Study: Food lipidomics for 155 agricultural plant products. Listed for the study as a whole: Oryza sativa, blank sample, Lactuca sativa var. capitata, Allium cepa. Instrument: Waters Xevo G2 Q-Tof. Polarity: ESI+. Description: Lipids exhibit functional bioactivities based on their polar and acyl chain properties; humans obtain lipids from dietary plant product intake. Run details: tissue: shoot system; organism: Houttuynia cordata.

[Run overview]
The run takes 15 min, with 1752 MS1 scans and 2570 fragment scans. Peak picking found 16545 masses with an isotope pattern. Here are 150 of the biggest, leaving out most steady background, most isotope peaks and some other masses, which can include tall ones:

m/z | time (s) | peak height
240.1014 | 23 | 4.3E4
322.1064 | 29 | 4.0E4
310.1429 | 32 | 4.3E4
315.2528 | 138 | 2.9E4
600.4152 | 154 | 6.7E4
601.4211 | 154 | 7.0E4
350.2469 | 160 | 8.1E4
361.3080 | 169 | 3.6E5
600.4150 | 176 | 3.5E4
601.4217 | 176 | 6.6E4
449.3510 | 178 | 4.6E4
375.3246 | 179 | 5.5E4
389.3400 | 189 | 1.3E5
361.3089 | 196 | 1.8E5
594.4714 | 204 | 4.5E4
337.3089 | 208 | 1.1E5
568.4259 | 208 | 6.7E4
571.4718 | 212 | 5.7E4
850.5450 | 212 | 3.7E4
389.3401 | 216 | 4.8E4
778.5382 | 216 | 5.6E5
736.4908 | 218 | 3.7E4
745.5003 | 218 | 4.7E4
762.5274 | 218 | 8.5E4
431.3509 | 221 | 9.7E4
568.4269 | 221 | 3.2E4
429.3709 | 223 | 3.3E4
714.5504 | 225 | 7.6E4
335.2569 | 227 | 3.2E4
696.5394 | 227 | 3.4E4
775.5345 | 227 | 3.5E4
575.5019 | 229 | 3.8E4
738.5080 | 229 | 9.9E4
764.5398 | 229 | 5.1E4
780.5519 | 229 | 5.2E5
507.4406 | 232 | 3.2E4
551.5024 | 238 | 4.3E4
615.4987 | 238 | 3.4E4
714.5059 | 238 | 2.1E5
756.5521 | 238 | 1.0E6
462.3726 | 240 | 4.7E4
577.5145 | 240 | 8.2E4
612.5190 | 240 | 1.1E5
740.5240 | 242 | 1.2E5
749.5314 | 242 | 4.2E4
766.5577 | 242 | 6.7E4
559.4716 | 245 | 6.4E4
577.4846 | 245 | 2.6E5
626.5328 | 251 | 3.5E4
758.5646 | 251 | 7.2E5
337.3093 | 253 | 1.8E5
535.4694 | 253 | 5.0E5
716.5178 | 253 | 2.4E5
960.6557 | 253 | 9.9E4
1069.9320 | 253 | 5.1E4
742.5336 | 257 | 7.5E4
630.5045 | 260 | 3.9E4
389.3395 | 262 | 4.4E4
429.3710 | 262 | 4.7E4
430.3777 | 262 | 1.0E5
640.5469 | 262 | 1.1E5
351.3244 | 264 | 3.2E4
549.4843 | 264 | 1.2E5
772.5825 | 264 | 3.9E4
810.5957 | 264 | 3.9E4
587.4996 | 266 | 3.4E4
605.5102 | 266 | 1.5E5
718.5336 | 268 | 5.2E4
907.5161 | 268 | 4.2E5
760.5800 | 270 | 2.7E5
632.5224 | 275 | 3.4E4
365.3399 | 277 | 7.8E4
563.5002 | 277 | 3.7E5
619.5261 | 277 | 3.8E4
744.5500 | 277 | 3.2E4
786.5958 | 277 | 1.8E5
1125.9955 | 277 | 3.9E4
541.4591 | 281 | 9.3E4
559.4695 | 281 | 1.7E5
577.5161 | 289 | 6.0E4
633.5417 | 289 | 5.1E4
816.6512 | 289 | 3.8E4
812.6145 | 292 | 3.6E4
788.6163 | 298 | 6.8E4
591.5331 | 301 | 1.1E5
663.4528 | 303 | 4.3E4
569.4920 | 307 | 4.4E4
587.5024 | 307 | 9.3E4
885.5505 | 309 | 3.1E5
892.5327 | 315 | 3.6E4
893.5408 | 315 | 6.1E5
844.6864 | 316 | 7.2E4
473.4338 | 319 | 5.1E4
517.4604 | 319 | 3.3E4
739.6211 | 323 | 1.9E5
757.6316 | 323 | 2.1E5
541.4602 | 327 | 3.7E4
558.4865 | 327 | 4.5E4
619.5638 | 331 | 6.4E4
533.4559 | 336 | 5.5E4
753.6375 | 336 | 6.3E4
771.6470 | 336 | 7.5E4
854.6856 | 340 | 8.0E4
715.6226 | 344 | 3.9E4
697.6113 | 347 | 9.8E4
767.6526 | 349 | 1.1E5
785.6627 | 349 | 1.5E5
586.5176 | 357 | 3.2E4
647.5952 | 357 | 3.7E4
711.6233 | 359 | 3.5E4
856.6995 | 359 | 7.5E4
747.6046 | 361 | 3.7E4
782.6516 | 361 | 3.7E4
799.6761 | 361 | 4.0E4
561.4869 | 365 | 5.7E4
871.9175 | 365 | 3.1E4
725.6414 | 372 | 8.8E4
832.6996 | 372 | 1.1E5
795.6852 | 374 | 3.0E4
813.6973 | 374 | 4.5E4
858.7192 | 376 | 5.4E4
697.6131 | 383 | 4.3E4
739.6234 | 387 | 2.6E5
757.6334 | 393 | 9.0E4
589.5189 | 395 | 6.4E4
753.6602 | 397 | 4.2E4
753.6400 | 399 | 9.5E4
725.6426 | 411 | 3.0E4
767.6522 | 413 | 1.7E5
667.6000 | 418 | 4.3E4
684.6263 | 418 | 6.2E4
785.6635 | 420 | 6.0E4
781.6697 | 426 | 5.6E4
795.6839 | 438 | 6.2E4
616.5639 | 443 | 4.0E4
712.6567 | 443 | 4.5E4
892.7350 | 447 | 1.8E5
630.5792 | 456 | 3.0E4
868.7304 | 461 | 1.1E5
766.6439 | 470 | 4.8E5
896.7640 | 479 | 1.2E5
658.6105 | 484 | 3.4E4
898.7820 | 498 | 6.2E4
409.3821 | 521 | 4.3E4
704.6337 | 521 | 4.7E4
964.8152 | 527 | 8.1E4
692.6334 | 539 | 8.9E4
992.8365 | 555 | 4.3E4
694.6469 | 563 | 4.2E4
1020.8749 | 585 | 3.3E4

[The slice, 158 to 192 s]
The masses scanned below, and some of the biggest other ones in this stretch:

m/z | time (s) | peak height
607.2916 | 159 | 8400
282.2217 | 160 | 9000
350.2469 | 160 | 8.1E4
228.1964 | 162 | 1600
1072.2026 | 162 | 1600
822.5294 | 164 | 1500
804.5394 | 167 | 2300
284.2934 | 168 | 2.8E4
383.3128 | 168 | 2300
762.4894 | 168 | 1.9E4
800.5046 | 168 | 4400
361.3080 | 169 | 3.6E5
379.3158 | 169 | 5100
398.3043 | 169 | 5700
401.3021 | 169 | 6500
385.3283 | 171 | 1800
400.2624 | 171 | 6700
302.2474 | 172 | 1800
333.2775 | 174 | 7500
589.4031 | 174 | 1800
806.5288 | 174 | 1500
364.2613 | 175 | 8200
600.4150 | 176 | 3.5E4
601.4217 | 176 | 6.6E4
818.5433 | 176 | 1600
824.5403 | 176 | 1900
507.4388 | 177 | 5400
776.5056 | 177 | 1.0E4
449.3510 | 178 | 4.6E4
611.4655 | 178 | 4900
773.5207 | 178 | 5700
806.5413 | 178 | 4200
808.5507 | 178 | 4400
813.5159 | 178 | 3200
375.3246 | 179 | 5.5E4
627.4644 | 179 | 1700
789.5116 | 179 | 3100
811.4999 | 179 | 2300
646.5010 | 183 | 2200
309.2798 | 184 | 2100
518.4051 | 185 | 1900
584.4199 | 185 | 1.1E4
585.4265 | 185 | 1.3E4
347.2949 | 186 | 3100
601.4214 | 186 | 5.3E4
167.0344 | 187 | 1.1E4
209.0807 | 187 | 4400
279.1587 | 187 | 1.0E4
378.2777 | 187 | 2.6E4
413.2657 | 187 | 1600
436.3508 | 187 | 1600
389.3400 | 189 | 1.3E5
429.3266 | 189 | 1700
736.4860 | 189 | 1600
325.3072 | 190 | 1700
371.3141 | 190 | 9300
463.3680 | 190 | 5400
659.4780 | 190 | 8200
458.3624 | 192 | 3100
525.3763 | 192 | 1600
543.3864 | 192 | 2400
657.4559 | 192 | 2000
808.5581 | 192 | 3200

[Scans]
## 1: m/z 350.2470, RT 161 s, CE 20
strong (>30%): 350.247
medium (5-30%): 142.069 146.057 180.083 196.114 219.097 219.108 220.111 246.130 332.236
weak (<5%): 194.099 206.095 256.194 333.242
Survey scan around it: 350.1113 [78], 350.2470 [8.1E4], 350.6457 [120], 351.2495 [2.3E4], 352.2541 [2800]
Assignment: Tentative composition C24H32NO+. A better scan would help confirm this.

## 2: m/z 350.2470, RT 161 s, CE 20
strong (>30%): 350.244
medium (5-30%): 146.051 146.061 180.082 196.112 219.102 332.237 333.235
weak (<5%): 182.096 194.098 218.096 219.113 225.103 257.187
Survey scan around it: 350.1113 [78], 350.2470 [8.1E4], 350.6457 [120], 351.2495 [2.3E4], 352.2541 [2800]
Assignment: Tentative composition C24H32NO+. (p = 0.84).
Structure candidates, most likely first: Abiraterone, CC12CCC(O)CC1=CCC1C2CCC2(C)C(c3cccnc3)=CCC12 as [M+H]+: 0.15; CC12CCC(O)CC1=CCC1C2CCC2(C)C(c3ccncc3)=CCC12 as [M+H]+: 0.10; CC12CCC(O)CC1=CCC1C2CCC2(C)C(c3ccccn3)=CCC12 as [M+H]+: 0.08; CC12CCC(O)C=C1CCC1C2CCC2(C)C(c3cccnc3)=CCC12 as [M+H]+: 0.07; CC12CCC(O)CC1=CCC1C2CCC2(C)C1CCC2(O)c1ccccn1 as [M+H-H2O]+: 0.04; other: 0.56
Peak formulas, by exact mass: 350.244 C24H32NO+ precursor; 332.237 C24H30N+ (H2O lost); 257.187 C18H25O+ (C6H7N lost); 196.112 C14H14N+; 194.098 C14H12N+; 182.096 C13H12N+; 180.082 C13H10N+; 146.061 C9H8NO+

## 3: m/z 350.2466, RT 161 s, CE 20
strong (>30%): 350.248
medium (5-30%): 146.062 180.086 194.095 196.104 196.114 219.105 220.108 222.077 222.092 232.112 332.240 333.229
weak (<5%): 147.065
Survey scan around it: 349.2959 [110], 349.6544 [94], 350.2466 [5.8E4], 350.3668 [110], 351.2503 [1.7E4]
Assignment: Tentative composition C24H32NO+. A better scan would help confirm this.

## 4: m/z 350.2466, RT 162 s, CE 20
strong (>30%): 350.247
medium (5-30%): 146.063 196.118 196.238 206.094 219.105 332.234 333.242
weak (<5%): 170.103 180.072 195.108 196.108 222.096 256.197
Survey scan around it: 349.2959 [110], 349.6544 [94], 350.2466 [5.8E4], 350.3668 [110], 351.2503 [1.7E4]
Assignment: Tentative composition C24H32NO+. A better scan would help confirm this.

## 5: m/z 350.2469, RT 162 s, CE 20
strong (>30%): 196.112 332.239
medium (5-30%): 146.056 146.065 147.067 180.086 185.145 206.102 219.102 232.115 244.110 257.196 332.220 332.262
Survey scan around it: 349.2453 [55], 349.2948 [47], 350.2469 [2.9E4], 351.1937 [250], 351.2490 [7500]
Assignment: Tentative composition C24H32NO+. (p = 0.70).
Structure candidates for C24H31NO [M+H]+, most likely first: Abiraterone, CC12CCC(O)CC1=CCC1C2CCC2(C)C(c3cccnc3)=CCC12: 0.10; other: 0.90
Peak formulas, by exact mass: 332.239 C24H30N+ (H2O lost); 196.112 C14H14N+

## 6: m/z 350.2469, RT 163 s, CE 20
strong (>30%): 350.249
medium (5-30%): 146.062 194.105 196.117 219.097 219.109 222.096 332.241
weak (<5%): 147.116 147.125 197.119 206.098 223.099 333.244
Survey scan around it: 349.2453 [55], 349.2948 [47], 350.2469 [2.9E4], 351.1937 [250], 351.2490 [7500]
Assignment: Tentative composition C24H32NO+. A better scan would help confirm this.

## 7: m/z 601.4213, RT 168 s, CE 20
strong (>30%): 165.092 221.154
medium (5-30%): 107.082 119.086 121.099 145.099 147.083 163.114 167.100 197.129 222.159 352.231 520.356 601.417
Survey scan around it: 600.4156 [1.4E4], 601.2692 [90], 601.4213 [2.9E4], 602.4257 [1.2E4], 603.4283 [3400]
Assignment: The ion is C40H57O4+. (p = 0.98). Class: Prenol lipids. A better scan would help confirm this.
Peak formulas, by exact mass: 221.154 C14H21O2+; 165.092 C10H13O2+; 163.114 C11H15O+; 119.086 C9H11+

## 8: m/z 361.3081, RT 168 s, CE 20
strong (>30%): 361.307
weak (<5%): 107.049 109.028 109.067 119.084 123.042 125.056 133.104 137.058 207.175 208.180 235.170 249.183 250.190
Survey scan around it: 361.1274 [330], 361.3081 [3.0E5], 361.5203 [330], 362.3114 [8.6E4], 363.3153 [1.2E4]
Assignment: Candidate ion formulas, none certain: C24H41O2+ 0.79. If C24H41O2+: fragment formulas: 249.183 C16H25O2+, 235.170 C15H23O2+, 207.175 C14H23O+, 137.058 C8H9O2+, 123.042 C7H7O2+, 119.084 C9H11+, 109.028 C6H5O2+, 107.049 C7H7O+.

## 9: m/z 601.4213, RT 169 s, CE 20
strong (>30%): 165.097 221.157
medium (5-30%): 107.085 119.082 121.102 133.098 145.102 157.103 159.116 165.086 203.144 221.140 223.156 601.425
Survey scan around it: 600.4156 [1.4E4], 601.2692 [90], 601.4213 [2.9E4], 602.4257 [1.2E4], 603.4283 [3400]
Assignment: The ion is C40H57O4+. A better scan would help confirm this. Much of the strong signal is not assigned to this ion.

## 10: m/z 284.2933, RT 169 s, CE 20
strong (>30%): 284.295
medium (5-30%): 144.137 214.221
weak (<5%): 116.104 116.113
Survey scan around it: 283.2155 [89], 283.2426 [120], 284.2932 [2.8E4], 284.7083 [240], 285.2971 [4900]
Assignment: The ion is C18H38NO+.

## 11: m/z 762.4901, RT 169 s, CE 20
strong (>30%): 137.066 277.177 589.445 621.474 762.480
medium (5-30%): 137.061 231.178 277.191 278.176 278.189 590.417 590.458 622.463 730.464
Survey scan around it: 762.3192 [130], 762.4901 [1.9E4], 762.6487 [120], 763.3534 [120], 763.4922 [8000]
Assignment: Neutral losses: CH4O to 730.464, C2H8NO4P to 621.474.

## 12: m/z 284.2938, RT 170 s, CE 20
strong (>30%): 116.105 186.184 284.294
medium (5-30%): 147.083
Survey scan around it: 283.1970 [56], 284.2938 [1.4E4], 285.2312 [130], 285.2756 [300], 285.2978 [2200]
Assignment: The ion is C18H38NO+. (p = 0.92).
Structure candidates for C18H37NO [M+H]+, most likely first: N-dodecylhexanamide, CCCCCCCCCCCCNC(=O)CCCCC: 0.05; 4-methyl-N-(10-methylundecyl)pentanamide, CC(C)CCCCCCCCCNC(=O)CCC(C)C: 0.04; N-ethylpalmitamide, CCCCCCCCCCCCCCCC(=O)NCC: 0.04; N-dodecyl-4-methylpentanamide, CCCCCCCCCCCCNC(=O)CCC(C)C: 0.03; other: 0.84
Peak formulas, by exact mass: 284.294 C18H38NO+ precursor; 186.184 C11H24NO+ (C7H14 lost); 116.105 C6H14NO+

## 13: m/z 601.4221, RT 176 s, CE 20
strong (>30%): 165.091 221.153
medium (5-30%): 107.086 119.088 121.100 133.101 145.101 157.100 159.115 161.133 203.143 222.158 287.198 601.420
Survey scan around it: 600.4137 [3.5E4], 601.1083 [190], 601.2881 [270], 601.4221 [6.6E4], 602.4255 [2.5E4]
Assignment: The ion is C40H57O4+. (p = 1.00). Class: Prenol lipids.
Peak formulas, by exact mass: 601.420 C40H57O4+ precursor; 287.198 C19H27O2+; 221.153 C14H21O2+; 203.143 C14H19O+; 165.091 C10H13O2+; 161.133 C12H17+; 157.100 C12H13+; 145.101 C11H13+; 133.101 C10H13+; 121.100 C9H13+; 107.086 C8H11+

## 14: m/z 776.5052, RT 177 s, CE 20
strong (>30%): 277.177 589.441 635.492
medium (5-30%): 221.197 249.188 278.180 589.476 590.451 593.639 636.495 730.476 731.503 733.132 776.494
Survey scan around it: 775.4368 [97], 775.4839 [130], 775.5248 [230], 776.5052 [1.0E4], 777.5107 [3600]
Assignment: Tentative composition C40H75NO11P+.
Peak formulas, by exact mass: 635.492 C38H67O7+; 589.476 C37H66O3P+; 589.441 C36H61O6+; 277.177 C17H25O3+; 249.188 C16H25O2+

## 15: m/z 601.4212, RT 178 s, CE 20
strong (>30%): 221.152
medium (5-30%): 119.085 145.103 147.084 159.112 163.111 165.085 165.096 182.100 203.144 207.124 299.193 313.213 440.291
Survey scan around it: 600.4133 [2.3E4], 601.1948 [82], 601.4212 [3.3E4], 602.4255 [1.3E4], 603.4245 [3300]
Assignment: The ion is C40H57O4+. (p = 0.96). Class: Prenol lipids. A better scan would help confirm this.
Peak formulas, by exact mass: 313.213 C21H29O2+; 221.152 C14H21O2+; 203.144 C14H19O+; 163.111 C11H15O+; 119.085 C9H11+

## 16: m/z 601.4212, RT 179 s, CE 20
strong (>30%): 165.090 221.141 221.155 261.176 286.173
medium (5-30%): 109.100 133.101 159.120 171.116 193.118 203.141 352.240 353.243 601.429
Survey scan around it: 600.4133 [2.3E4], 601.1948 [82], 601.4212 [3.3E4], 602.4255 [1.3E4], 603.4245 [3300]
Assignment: The ion is C40H57O4+. (p = 0.93). Class: Prenol lipids. A better scan would help confirm this.
Peak formulas, by exact mass: 601.429 C40H57O4+ precursor; 221.155 C14H21O2+; 203.141 C14H19O+; 171.116 C13H15+; 165.090 C10H13O2+; 133.101 C10H13+; 109.100 C8H13+

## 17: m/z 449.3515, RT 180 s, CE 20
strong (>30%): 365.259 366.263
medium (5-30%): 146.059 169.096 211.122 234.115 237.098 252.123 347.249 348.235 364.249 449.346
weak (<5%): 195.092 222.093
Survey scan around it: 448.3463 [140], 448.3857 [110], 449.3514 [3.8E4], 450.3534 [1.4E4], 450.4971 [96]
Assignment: Candidate ion formulas, none certain: C30H45N2O+ 0.39.

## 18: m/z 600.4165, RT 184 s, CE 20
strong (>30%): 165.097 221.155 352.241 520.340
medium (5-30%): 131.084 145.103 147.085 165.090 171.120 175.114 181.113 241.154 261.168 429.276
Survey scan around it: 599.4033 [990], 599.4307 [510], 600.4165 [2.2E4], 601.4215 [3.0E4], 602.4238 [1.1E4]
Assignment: Unknown.

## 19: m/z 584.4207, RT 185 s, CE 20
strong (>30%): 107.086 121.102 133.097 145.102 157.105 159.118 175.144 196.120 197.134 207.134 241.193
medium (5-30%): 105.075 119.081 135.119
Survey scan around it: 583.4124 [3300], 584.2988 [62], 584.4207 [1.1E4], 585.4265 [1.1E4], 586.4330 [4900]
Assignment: Small ions: 107.086 C8H11+.

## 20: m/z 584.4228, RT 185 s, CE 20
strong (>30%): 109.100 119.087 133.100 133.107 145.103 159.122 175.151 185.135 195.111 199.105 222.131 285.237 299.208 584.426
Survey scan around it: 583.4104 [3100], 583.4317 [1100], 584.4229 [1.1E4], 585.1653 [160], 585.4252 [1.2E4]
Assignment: No confident match or formula.

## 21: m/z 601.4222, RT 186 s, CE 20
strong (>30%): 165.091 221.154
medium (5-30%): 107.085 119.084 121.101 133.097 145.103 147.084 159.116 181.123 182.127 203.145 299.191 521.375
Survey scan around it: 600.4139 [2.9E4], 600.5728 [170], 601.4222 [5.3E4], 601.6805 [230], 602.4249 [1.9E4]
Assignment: The ion is C40H57O4+. (p = 1.00).
Peak formulas, by exact mass: 521.375 C38H49O+; 221.154 C14H21O2+; 203.145 C14H19O+; 181.123 C11H17O2+; 165.091 C10H13O2+; 159.116 C12H15+; 121.101 C9H13+; 119.084 C9H11+; 107.085 C8H11+

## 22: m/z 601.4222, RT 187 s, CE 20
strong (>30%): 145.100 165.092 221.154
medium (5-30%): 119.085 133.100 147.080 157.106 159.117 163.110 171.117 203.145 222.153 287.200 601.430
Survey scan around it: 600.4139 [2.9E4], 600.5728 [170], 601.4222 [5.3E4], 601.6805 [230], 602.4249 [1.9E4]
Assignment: The ion is C40H57O4+. (p = 1.00). Class: Prenol lipids.
Peak formulas, by exact mass: 601.430 C40H57O4+ precursor; 287.200 C19H27O2+; 221.154 C14H21O2+; 203.145 C14H19O+; 171.117 C13H15+; 165.092 C10H13O2+; 163.110 C11H15O+; 159.117 C12H15+; 147.080 C10H11O+; 145.100 C11H13+; 133.100 C10H13+; 119.085 C9H11+

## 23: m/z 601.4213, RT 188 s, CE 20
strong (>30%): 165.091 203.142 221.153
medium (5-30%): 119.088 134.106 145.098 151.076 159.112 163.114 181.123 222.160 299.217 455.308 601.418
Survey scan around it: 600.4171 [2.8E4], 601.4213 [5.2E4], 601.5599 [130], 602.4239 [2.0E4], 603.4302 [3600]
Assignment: The ion is C40H57O4+. (p = 0.96). Class: Prenol lipids. A better scan would help confirm this.
Peak formulas, by exact mass: 221.153 C14H21O2+; 203.142 C14H19O+; 181.123 C11H17O2+; 165.091 C10H13O2+; 151.076 C9H11O2+

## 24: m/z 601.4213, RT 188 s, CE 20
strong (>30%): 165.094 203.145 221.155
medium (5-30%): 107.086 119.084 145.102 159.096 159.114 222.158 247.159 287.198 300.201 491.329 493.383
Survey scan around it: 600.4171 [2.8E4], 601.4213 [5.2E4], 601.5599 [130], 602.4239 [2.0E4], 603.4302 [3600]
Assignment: The ion is C40H57O4+. A better scan would help confirm this. (p = 0.94).
Peak formulas, by exact mass: 493.383 C37H49+; 287.198 C19H27O2+; 221.155 C14H21O2+; 203.145 C14H19O+; 145.102 C11H13+; 119.084 C9H11+; 107.086 C8H11+

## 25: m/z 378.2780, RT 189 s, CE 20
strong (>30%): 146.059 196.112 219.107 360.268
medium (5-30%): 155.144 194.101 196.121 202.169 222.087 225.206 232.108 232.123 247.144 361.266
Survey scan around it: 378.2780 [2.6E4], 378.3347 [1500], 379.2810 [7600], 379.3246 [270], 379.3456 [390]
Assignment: Candidate ion formulas, none certain: C21H36N3O3+ 0.10. Neutral losses: H2O to 360.268.

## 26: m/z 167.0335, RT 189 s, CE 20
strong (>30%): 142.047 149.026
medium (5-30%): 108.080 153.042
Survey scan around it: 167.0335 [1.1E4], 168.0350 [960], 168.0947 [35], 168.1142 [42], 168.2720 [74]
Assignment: Tentative composition C8H7O4+. Much of the strong signal is not assigned to this ion.

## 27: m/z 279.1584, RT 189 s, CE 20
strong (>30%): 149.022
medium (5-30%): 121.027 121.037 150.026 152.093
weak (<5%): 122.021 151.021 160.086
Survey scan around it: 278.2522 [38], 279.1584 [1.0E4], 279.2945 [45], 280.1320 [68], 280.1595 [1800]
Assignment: C16H23O4+; most likely C16H22O4 as [M+H]+. No structure assigned. (p = 0.81). Class: Benzene and substituted derivatives. A better scan would help confirm this.
Peak formulas, by exact mass: 149.022 C8H5O3+; 121.027 C7H5O2+

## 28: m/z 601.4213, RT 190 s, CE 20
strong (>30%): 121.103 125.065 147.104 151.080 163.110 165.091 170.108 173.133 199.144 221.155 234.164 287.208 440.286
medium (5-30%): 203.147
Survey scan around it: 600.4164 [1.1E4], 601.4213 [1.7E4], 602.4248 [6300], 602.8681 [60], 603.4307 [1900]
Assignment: The ion is C40H57O4+. A better scan would help confirm this.

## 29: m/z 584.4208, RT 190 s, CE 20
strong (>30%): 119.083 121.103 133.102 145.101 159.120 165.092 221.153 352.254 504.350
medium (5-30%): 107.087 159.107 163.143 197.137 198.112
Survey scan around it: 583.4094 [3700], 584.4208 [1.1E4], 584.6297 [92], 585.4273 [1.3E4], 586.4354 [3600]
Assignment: Small ions: 107.087 C8H11+.

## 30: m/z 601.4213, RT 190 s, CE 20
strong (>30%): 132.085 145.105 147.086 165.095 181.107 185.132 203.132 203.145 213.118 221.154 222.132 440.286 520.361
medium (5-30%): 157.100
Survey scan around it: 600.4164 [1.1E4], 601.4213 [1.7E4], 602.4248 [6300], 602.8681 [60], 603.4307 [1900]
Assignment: The ion is C40H57O4+. A better scan would help confirm this. Much of the strong signal is not assigned to this ion.

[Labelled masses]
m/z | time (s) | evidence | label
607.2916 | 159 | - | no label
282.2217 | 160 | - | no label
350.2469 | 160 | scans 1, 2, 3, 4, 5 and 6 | tentatively C24H32NO+
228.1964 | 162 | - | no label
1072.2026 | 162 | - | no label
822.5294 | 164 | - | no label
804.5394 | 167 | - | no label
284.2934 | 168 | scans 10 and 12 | probably C18H38NO+
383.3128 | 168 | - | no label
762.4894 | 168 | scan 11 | no label
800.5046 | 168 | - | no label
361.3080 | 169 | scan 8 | no label
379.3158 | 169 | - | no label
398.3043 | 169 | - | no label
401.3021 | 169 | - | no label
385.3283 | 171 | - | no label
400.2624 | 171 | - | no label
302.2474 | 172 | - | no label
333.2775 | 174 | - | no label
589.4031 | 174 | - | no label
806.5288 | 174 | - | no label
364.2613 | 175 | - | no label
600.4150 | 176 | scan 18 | no label
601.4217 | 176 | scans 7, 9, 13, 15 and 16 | probably C40H57O4+
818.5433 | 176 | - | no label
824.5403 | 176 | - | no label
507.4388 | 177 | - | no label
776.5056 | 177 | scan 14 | tentatively C40H75NO11P+
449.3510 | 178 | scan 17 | no label
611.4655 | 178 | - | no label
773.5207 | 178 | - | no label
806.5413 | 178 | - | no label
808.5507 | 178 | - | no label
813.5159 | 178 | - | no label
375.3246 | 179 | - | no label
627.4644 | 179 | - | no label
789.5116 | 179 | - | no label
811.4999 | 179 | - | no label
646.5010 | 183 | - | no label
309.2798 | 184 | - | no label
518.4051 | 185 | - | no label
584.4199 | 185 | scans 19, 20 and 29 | no label
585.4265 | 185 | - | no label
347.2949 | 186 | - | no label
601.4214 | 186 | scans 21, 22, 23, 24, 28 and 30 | C40H57O4+
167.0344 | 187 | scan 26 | tentatively C8H7O4+ (the spectrum may be mixed)
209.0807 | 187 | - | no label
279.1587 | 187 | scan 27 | probably C16H22O4 [M+H]+
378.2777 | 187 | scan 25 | no label
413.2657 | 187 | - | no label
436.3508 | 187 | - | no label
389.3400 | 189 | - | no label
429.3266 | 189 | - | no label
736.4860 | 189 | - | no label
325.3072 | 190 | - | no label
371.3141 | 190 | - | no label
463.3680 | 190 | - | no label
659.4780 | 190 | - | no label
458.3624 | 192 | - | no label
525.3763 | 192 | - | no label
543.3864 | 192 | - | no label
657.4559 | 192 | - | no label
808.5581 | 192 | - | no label